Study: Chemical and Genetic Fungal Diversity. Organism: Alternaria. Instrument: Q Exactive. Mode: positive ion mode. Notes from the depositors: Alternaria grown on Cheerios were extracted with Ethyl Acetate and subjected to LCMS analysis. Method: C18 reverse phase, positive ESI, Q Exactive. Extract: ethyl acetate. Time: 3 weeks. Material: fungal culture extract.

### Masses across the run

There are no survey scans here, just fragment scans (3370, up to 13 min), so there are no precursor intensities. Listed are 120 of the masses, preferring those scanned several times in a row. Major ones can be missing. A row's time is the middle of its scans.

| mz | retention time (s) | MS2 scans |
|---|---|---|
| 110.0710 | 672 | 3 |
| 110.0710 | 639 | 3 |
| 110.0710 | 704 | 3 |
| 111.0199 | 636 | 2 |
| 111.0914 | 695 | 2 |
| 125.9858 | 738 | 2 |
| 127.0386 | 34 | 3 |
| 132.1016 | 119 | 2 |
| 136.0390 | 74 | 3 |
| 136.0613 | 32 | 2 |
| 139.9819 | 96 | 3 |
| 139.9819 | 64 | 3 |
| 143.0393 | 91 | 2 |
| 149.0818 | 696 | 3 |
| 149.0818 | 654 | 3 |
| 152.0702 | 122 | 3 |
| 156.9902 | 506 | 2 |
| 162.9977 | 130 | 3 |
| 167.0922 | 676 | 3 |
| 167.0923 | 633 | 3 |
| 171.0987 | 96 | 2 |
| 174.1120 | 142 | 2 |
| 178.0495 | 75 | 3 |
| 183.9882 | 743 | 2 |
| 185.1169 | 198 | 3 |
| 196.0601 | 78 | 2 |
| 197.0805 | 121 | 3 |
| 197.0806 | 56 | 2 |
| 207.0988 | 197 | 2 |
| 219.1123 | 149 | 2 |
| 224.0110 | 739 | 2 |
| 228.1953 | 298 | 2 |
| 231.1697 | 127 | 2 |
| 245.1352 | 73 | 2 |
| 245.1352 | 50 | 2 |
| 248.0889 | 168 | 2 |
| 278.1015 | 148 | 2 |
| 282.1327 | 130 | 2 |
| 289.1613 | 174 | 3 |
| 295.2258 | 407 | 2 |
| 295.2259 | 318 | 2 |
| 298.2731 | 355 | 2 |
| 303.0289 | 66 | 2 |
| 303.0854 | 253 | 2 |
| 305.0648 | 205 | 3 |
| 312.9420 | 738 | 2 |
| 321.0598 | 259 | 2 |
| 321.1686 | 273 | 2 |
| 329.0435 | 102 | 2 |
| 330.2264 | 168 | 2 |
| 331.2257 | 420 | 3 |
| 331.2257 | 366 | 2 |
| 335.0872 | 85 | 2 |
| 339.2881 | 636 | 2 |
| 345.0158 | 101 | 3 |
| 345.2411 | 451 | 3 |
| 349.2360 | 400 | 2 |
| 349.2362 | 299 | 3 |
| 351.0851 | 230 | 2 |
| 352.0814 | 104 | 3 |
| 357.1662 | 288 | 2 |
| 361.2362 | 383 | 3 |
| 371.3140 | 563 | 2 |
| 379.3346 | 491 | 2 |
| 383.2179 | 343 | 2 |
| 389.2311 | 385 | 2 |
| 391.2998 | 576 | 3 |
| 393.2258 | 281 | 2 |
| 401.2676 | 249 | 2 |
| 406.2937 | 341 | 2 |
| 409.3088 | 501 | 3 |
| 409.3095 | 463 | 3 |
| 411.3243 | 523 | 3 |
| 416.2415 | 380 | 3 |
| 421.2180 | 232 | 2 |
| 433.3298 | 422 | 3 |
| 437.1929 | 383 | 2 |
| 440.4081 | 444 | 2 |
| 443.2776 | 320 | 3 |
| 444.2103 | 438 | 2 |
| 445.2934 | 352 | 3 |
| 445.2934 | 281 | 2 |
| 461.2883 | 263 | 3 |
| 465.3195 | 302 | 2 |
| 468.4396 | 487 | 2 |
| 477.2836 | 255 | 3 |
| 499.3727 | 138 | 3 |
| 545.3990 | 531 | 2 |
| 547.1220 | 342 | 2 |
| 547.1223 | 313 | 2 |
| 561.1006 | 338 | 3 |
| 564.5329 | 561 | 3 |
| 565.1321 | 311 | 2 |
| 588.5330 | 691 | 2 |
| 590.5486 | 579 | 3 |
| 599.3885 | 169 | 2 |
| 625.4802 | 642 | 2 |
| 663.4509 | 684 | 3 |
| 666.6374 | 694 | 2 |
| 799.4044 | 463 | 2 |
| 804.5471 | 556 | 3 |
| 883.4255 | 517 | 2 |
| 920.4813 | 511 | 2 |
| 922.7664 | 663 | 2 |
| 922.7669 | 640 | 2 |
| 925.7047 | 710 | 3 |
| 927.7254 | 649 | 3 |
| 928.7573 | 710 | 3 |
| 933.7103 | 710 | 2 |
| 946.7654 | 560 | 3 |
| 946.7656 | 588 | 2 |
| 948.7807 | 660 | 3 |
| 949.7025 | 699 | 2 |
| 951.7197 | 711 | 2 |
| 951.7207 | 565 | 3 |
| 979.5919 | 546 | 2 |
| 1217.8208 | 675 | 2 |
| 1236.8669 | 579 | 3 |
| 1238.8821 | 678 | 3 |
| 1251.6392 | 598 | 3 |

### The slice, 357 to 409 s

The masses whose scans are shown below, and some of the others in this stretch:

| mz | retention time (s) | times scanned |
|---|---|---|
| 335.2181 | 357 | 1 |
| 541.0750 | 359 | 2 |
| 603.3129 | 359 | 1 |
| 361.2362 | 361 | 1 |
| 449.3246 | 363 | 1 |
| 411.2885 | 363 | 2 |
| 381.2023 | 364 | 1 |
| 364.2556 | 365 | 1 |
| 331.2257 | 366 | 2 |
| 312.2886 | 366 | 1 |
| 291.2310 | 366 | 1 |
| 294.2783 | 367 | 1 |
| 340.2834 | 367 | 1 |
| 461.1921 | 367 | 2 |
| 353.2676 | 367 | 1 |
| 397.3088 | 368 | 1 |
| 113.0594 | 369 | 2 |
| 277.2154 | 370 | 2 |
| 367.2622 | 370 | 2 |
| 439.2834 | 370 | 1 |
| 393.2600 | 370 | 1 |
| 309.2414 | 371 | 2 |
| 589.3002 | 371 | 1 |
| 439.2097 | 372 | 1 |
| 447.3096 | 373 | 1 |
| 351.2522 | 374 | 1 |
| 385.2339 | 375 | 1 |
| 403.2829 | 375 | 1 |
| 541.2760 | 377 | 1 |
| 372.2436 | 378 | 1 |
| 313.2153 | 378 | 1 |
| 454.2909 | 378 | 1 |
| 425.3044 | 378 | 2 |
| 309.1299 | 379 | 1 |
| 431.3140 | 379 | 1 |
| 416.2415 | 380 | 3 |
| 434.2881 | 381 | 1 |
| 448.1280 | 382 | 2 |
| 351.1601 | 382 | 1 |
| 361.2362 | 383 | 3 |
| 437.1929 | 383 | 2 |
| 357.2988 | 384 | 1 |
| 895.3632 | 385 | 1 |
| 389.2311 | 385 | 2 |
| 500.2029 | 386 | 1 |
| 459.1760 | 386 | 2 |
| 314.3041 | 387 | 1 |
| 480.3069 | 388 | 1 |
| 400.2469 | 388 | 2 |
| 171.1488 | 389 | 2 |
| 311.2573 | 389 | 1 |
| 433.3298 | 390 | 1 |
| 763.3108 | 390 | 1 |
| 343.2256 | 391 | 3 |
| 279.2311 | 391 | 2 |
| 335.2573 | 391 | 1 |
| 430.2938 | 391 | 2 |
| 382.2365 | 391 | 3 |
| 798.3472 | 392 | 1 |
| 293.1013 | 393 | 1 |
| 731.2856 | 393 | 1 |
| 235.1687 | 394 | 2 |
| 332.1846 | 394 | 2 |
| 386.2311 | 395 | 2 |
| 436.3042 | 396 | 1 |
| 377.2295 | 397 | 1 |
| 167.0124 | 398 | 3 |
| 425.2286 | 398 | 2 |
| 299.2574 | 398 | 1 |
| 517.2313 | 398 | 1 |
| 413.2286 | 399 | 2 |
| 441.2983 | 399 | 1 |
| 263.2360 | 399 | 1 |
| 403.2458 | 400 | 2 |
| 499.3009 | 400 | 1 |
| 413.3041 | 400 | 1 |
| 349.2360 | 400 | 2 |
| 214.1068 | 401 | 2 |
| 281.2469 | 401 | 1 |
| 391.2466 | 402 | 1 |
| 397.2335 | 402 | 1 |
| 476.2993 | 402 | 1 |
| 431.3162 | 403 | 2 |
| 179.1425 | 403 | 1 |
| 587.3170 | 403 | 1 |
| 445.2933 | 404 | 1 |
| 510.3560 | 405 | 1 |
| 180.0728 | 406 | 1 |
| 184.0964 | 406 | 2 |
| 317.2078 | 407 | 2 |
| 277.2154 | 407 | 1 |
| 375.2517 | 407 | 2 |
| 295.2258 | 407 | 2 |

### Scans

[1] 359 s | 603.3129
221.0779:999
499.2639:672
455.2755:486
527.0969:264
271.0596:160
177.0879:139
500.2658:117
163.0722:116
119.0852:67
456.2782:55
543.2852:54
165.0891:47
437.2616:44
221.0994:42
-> Fragments: 499.2639 C27H40NaO7+, 455.2755 C26H40NaO5+, 221.0779 C10H14NaO4+. Best ion formula, uncertain: C31H48NaO10+.

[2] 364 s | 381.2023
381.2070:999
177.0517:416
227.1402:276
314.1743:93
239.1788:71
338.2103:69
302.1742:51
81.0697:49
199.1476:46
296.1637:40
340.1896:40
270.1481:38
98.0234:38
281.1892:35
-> Fragments with one fitting formula: 98.0234 C4H4NO2+, 81.0697 C6H9+.

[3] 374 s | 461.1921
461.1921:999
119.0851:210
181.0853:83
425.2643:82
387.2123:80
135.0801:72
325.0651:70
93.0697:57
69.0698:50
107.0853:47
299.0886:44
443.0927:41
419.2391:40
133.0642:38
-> Best ion formula, uncertain: C26H30NaO6+. A better scan would help confirm this.

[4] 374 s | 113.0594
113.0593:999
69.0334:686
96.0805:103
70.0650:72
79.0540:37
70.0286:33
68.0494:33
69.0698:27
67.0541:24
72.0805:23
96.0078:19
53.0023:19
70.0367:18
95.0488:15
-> Fragments with one fitting formula: 79.0540 C6H7+, 69.0334 C4H5O+.

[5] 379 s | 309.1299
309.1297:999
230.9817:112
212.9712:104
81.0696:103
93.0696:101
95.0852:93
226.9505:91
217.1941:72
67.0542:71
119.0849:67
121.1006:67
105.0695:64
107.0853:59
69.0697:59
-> Best ion formula, uncertain: C14H22NaO6+. A better scan would help confirm this.

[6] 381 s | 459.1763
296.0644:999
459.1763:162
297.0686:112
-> C26H28NaO6+; most likely C26H28O6 as [M+Na]+. No structure assigned.

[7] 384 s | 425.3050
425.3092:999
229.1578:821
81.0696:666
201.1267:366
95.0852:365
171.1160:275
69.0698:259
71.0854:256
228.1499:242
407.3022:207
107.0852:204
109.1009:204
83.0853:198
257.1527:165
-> Fragments with one fitting formula: 171.1160 C13H15+, 95.0852 C7H11+, 81.0696 C6H9+, 71.0854 C5H11+, 69.0698 C5H9+. Formula candidates: C28H41O3+ 0.27.

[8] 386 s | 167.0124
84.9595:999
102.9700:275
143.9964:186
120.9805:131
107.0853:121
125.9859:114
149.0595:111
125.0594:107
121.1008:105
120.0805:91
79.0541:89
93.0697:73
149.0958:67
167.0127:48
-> Likely inorganic or metal-containing ion.

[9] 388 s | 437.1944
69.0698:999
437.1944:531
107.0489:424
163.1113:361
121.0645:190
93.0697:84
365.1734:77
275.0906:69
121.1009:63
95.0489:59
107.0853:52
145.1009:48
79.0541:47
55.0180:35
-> Comes out with scan 6, and the two masses fit one molecule, C26H28O6, as [M+Na]+ there and [M+H]+ here. So this ion is probably C26H29O6+.

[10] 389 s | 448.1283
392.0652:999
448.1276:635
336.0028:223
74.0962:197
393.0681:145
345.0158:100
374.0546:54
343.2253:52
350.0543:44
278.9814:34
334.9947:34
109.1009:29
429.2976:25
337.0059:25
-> Likely metal adduct ion.

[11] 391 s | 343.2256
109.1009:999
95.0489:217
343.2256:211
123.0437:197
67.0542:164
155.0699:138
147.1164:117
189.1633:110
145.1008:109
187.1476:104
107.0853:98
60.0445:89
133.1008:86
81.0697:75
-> Assigned product ions: 155.0699 C8H11O3+, 147.1164 C11H15+, 123.0437 C7H7O2+, 109.1009 C8H13+, 95.0489 C6H7O+, 67.0542 C5H7+. Composition C22H31O3+; not identified further.

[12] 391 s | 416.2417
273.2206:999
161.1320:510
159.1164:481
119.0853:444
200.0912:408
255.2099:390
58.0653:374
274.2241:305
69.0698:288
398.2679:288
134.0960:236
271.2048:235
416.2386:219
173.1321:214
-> Assigned ions: 273.2206 C19H29O+, 161.1320 C12H17+, 159.1164 C12H15+, 119.0853 C9H11+. C24H34NO5+; most likely C24H33NO5 as [M+H]+. No structure assigned.

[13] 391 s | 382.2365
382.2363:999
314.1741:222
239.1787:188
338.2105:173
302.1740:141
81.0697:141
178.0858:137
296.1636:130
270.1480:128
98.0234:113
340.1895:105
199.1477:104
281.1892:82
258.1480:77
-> Peaks explained: 314.1741 C19H24NO3+, 239.1787 C18H23+. Composition C24H32NO3+; not identified further.

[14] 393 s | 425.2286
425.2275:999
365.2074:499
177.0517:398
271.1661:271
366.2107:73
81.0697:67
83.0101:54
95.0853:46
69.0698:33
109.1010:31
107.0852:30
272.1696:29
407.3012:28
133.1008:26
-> Peaks explained: 365.2074 C22H30NaO3+, 177.0517 C8H10NaO3+. C24H34NaO5+; most likely C24H34O5 as [M+Na]+. No structure assigned.

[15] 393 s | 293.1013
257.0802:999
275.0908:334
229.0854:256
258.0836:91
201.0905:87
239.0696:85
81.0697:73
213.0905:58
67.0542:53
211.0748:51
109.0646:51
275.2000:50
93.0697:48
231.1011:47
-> Neutral losses: H2O (water) to 275.0908, H4O2 (two waters) to 257.0802. C15H16O6, [M+H]+: Altenuene or an isomer (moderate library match). COc1cc(O)c2c(c1)C1=CC(O)C(O)CC1(C)OC2=O. (Benzopyrans)

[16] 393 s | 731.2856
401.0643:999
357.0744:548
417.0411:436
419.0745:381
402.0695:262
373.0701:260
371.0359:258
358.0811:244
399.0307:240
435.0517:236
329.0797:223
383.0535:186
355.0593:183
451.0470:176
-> No annotation.

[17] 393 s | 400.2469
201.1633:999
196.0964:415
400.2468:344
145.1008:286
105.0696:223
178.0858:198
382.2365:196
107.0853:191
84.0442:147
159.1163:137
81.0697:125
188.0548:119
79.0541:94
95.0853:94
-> Peaks explained: 201.1633 C15H21+, 196.0964 C10H14NO3+, 145.1008 C11H13+. Tentative: Altersetin (C24H33NO4, [M+H]+), CC=CC=CC1C=CC2CC(C)CCC2C1(C)C(O)=C1C(=O)C(C(C)O)N=C1O, or a close isomer. Alternative with the same formula: CC=CC=CC1C=CC2CC(C)CCC2C1(C)C(=O)c1c(O)[nH]c(C(C)O)c1O.

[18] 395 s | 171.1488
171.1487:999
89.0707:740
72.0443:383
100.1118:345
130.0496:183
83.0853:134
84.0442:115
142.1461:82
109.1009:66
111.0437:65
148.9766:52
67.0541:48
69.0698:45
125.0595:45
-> Fragment formulas: 89.0707 C3H9N2O+, 72.0443 C3H6NO+. C9H19N2O+; most likely C9H18N2O as [M+H]+. No structure assigned.
Structure candidates for C9H18N2O [M+H]+, most likely first: 3-Cyclohexyl-1,1-dimethylurea, CN(C)C(=O)NC1CCCCC1: 0.14; other: 0.86

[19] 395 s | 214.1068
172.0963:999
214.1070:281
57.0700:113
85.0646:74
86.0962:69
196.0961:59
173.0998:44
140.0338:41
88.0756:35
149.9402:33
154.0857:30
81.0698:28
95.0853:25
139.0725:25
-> Fragment formulas: 172.0963 C8H14NO3+, 86.0962 C5H12N+, 85.0646 C5H9O+, 57.0700 C4H9+. Composition C10H16NO4+; not identified further. Possibly formed in the source.

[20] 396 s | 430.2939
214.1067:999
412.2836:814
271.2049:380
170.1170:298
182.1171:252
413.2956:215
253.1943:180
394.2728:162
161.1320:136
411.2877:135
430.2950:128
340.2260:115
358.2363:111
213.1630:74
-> Losses: H2O (water) to 412.2836. Level 3: C26H39NO4 | [M+H]+ | C1C(C)CC(C)C2C1C=CC(C1(C)OC1C)C2C(=O)c1c(O)c(C(C)CC)n(C)c1O or isomer

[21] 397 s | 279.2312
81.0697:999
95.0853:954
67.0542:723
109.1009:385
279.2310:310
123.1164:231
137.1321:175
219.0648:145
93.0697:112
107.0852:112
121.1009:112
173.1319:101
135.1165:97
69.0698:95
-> Fragments: 109.1009 C8H13+, 95.0853 C7H11+, 81.0697 C6H9+, 67.0542 C5H7+. Composition C18H31O2+; not identified further.

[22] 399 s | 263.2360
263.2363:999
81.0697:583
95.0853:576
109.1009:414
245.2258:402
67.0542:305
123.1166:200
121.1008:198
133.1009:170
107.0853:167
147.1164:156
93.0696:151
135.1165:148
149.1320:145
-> Fragment formulas: 95.0853 C7H11+, 81.0697 C6H9+. Composition C18H31O+; not identified further.

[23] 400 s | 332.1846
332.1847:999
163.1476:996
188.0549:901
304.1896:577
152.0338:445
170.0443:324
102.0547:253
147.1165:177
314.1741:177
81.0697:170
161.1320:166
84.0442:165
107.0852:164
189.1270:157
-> Composition C19H26NO4+; not identified further.

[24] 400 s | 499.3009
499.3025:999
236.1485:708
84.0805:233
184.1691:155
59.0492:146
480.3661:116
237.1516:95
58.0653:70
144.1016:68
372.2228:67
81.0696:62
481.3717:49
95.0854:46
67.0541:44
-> Fragments with one fitting formula: 144.1016 C7H14NO2+, 84.0805 C5H10N+, 81.0696 C6H9+, 59.0492 C3H7O+, 58.0653 C3H8N+. Possible markers: 84.0805 (lysine or pipecolate immonium).

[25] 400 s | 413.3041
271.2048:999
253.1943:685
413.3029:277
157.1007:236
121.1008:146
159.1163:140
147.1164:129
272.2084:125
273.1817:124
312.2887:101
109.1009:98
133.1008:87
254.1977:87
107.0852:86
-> Assigned product ions: 271.2048 C19H27O+, 253.1943 C19H25+, 157.1007 C12H13+, 121.1008 C9H13+. Composition C27H41O3+; not identified further. Likely class: Steroids and steroid derivatives.

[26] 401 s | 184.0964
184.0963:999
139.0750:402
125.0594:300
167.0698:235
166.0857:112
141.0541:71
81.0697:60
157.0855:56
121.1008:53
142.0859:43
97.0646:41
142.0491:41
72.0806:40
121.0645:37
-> Peaks explained: 139.0750 C8H11O2+, 125.0594 C7H9O2+. C9H14NO3+; most likely C9H13NO3 as [M+H]+. No structure assigned.
Structure candidates for C9H13NO3 [M+H]+, most likely first: 3-Aipta, CC(=O)C1=C(O)C(C(C)C)NC1=O: 0.15; other: 0.85

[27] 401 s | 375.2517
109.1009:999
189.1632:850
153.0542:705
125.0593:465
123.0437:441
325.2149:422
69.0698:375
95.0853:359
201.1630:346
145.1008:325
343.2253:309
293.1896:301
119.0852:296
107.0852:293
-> Fragment formulas: 189.1632 C14H21+, 153.0542 C8H9O3+, 109.1009 C8H13+. Composition C23H35O4+; not identified further. Likely class: Prenol lipids.

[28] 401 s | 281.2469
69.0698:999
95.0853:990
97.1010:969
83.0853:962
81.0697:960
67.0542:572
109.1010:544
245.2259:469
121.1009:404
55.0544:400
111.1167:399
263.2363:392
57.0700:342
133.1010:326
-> Fragments: 97.1010 C7H13+, 95.0853 C7H11+, 83.0853 C6H11+, 69.0698 C5H9+. Composition C18H33O2+; not identified further. Likely class: Fatty Acyls.

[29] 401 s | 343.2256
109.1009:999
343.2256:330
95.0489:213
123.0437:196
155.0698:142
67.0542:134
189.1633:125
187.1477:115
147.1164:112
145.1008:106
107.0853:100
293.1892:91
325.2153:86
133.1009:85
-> Composition C22H31O3+; not identified further. Likely class: Prenol lipids.

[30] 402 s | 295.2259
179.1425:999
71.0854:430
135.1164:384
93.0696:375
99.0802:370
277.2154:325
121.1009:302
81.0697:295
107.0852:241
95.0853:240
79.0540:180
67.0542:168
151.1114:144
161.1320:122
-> Peaks explained: 179.1425 C12H19O+, 135.1164 C10H15+, 93.0696 C7H9+, 71.0854 C5H11+. [M+H]+ of FA 18:3;O, C18H30O3; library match, given at the level the spectrum supports.

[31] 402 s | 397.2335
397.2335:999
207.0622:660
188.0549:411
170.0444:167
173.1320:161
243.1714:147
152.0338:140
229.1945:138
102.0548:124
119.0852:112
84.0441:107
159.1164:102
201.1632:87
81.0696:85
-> C23H34NaO4+; most likely C23H34O4 as [M+Na]+. No structure assigned.

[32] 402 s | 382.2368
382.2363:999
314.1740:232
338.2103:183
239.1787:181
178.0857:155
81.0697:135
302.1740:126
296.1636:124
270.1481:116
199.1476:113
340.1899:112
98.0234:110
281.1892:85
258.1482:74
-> Fragment formulas: 338.2103 C22H28NO2+, 314.1740 C19H24NO3+, 239.1787 C18H23+. Composition C24H32NO3+; not identified further.

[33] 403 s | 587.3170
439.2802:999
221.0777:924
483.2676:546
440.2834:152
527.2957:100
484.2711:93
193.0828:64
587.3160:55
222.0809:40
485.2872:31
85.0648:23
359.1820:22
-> Assigned product ions: 527.2957 C29H44NaO7+, 439.2802 C26H40NaO4+, 221.0777 C10H14NaO4+, 193.0828 C9H14NaO3+. Best ion formula, uncertain: C31H48NaO9+.

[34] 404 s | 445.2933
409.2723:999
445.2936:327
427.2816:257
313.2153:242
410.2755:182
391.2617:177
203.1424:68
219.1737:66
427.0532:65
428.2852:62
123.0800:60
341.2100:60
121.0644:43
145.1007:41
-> Fragment formulas: 427.2816 C27H39O4+, 409.2723 C27H37O3+, 313.2153 C21H29O2+. Composition C27H41O5+; not identified further.

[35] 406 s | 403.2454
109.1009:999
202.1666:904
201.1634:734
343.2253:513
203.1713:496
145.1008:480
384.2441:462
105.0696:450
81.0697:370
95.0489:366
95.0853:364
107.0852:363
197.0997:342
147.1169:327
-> This mass peaks at the same time as that of scan 14, and the two masses fit one molecule, C24H34O5, as [M+Na]+ there and [M+H]+ here. So this ion is probably C24H35O5+.

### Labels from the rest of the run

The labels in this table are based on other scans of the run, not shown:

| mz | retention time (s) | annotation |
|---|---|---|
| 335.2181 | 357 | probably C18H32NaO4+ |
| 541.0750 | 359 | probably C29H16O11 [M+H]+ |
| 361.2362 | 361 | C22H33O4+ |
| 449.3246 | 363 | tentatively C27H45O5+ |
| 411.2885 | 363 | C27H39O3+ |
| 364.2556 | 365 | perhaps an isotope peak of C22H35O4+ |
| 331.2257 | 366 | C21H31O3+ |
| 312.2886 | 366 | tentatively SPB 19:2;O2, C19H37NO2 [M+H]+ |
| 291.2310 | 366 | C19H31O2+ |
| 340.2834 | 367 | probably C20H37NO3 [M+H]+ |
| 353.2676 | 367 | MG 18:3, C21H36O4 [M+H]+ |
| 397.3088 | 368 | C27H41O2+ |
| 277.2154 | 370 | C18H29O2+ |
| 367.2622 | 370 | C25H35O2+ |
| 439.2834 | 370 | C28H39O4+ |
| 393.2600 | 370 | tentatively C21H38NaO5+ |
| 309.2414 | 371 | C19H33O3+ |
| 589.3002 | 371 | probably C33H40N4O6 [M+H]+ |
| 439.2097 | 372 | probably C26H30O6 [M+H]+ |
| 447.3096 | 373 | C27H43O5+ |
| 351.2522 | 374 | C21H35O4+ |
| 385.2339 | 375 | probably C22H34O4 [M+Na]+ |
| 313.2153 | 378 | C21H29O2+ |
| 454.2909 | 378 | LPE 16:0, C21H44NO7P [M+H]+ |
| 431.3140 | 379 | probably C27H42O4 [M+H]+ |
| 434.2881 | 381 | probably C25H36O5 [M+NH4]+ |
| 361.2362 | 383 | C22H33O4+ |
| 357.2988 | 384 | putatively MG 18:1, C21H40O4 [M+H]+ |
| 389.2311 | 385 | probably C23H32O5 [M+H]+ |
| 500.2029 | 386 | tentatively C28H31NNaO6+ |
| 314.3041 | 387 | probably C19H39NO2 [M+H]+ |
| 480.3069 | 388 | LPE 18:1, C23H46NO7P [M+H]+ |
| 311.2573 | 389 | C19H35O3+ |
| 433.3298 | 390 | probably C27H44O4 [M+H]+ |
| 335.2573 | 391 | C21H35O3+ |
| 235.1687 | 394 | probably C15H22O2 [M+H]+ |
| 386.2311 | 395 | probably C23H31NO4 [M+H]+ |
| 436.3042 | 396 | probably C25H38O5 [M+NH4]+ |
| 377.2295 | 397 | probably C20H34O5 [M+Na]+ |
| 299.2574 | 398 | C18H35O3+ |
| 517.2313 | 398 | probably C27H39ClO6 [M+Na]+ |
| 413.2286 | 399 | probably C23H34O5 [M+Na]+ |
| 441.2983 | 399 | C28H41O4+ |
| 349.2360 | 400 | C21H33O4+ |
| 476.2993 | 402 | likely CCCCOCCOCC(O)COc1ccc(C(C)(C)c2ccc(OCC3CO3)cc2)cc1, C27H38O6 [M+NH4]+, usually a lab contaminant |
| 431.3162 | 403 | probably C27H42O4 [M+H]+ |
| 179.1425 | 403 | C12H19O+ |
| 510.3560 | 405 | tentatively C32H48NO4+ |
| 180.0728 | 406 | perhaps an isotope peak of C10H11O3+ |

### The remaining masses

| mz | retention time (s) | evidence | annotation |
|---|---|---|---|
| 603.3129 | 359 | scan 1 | tentatively C31H48NaO10+ |
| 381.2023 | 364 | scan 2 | no label |
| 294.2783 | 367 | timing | probably [M+H-H2O]+ of the molecule that gives 312.2886 (tentatively SPB 19:2;O2) |
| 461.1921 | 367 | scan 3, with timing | probably [M+Na]+ of the molecule that gives 439.2097 (C26H30O6) |
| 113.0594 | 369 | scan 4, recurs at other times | no label (perhaps background, or a peak's tail) |
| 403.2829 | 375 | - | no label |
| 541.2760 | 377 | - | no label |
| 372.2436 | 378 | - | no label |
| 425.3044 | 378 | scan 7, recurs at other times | no label (perhaps background, or a peak's tail) |
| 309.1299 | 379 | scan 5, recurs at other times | tentatively C14H22NaO6+ (perhaps background, or a peak's tail) |
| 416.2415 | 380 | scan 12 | probably C24H33NO5 [M+H]+ |
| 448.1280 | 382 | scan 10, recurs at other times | probably a metal adduct ion (perhaps background, or a peak's tail) |
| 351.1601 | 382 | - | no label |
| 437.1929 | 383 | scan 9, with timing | probably [M+H]+ of the molecule that gives 459.1760 (C26H28O6) |
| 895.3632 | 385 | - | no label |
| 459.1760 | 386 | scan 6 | probably C26H28O6 [M+Na]+ |
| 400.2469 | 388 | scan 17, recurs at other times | tentatively Altersetin or an isomer, C24H33NO4 [M+H]+ (perhaps background, or a peak's tail) |
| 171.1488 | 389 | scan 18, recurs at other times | probably C9H18N2O [M+H]+ (perhaps background, or a peak's tail) |
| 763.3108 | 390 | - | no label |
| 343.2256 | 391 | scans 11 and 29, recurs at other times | C22H31O3+ (perhaps background, or a peak's tail) |
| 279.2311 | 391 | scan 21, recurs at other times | C18H31O2+ (perhaps background, or a peak's tail) |
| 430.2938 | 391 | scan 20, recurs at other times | tentatively CCC(C)c1c(O)c(C(=O)C2C3C(C)CC(C)CC3C=CC2C2(C)OC2C)c(O)n1C or an isomer, C26H39NO4 [M+H]+ (perhaps background, or a peak's tail) |
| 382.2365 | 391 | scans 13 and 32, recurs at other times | C24H32NO3+ (perhaps background, or a peak's tail) |
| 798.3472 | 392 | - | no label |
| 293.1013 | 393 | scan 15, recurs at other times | tentatively Altenuene or an isomer, C15H16O6 [M+H]+ (perhaps background, or a peak's tail) |
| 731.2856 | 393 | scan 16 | no label |
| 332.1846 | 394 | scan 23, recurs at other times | C19H26NO4+ (perhaps background, or a peak's tail) |
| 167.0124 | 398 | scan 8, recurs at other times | probably an inorganic or metal-containing ion (perhaps background, or a peak's tail) |
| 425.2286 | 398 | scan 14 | probably C24H34O5 [M+Na]+ |
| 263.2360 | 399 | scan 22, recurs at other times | C18H31O+ (perhaps background, or a peak's tail) |
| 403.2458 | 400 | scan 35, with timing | probably [M+H]+ of the molecule that gives 425.2286 (C24H34O5) |
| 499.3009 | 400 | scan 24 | no label |
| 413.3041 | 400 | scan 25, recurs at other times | C27H41O3+ (perhaps background, or a peak's tail) |
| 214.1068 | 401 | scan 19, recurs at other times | C10H16NO4+ (perhaps background, or a peak's tail) |
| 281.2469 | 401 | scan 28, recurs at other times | C18H33O2+ (perhaps background, or a peak's tail) |
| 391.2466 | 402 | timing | probably [M+H]+ of the molecule that gives 413.2286 (C23H34O5) |
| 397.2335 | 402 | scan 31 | probably C23H34O4 [M+Na]+ |
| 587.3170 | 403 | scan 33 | tentatively C31H48NaO9+ |
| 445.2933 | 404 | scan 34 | C27H41O5+ |
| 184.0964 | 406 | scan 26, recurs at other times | probably C9H13NO3 [M+H]+ (perhaps background, or a peak's tail) |
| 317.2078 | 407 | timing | probably [M+Na]+ of the molecule that gives 295.2258 (putatively FA 18:3;O) |
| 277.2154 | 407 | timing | probably [M+H-H2O]+ of the molecule that gives 295.2258 (putatively FA 18:3;O) |
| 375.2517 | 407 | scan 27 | C23H35O4+ |
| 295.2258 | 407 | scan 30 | putatively FA 18:3;O, C18H30O3 [M+H]+ |

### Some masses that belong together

- At 366 s, 2 masses probably come from one molecule, tentatively SPB 19:2;O2 (C19H37NO2): 312.2886 [M+H]+ and 294.2783 [M+H-H2O]+.
- At 372 s, 2 masses probably come from one molecule, C26H30O6: 439.2097 [M+H]+ and 461.1921 [M+Na]+.
- At 386 s, 2 masses probably come from one molecule, C26H28O6: 459.1760 [M+Na]+ and 437.1929 [M+H]+.
- At 398 s, 2 masses probably come from one molecule, C24H34O5: 425.2286 [M+Na]+ and 403.2458 [M+H]+.
- At 399 s, 2 masses probably come from one molecule, C23H34O5: 413.2286 [M+Na]+ and 391.2466 [M+H]+.
- At 407 s, 3 masses probably come from one molecule, putatively FA 18:3;O (C18H30O3): 295.2258 [M+H]+, 317.2078 [M+Na]+ and 277.2154 [M+H-H2O]+.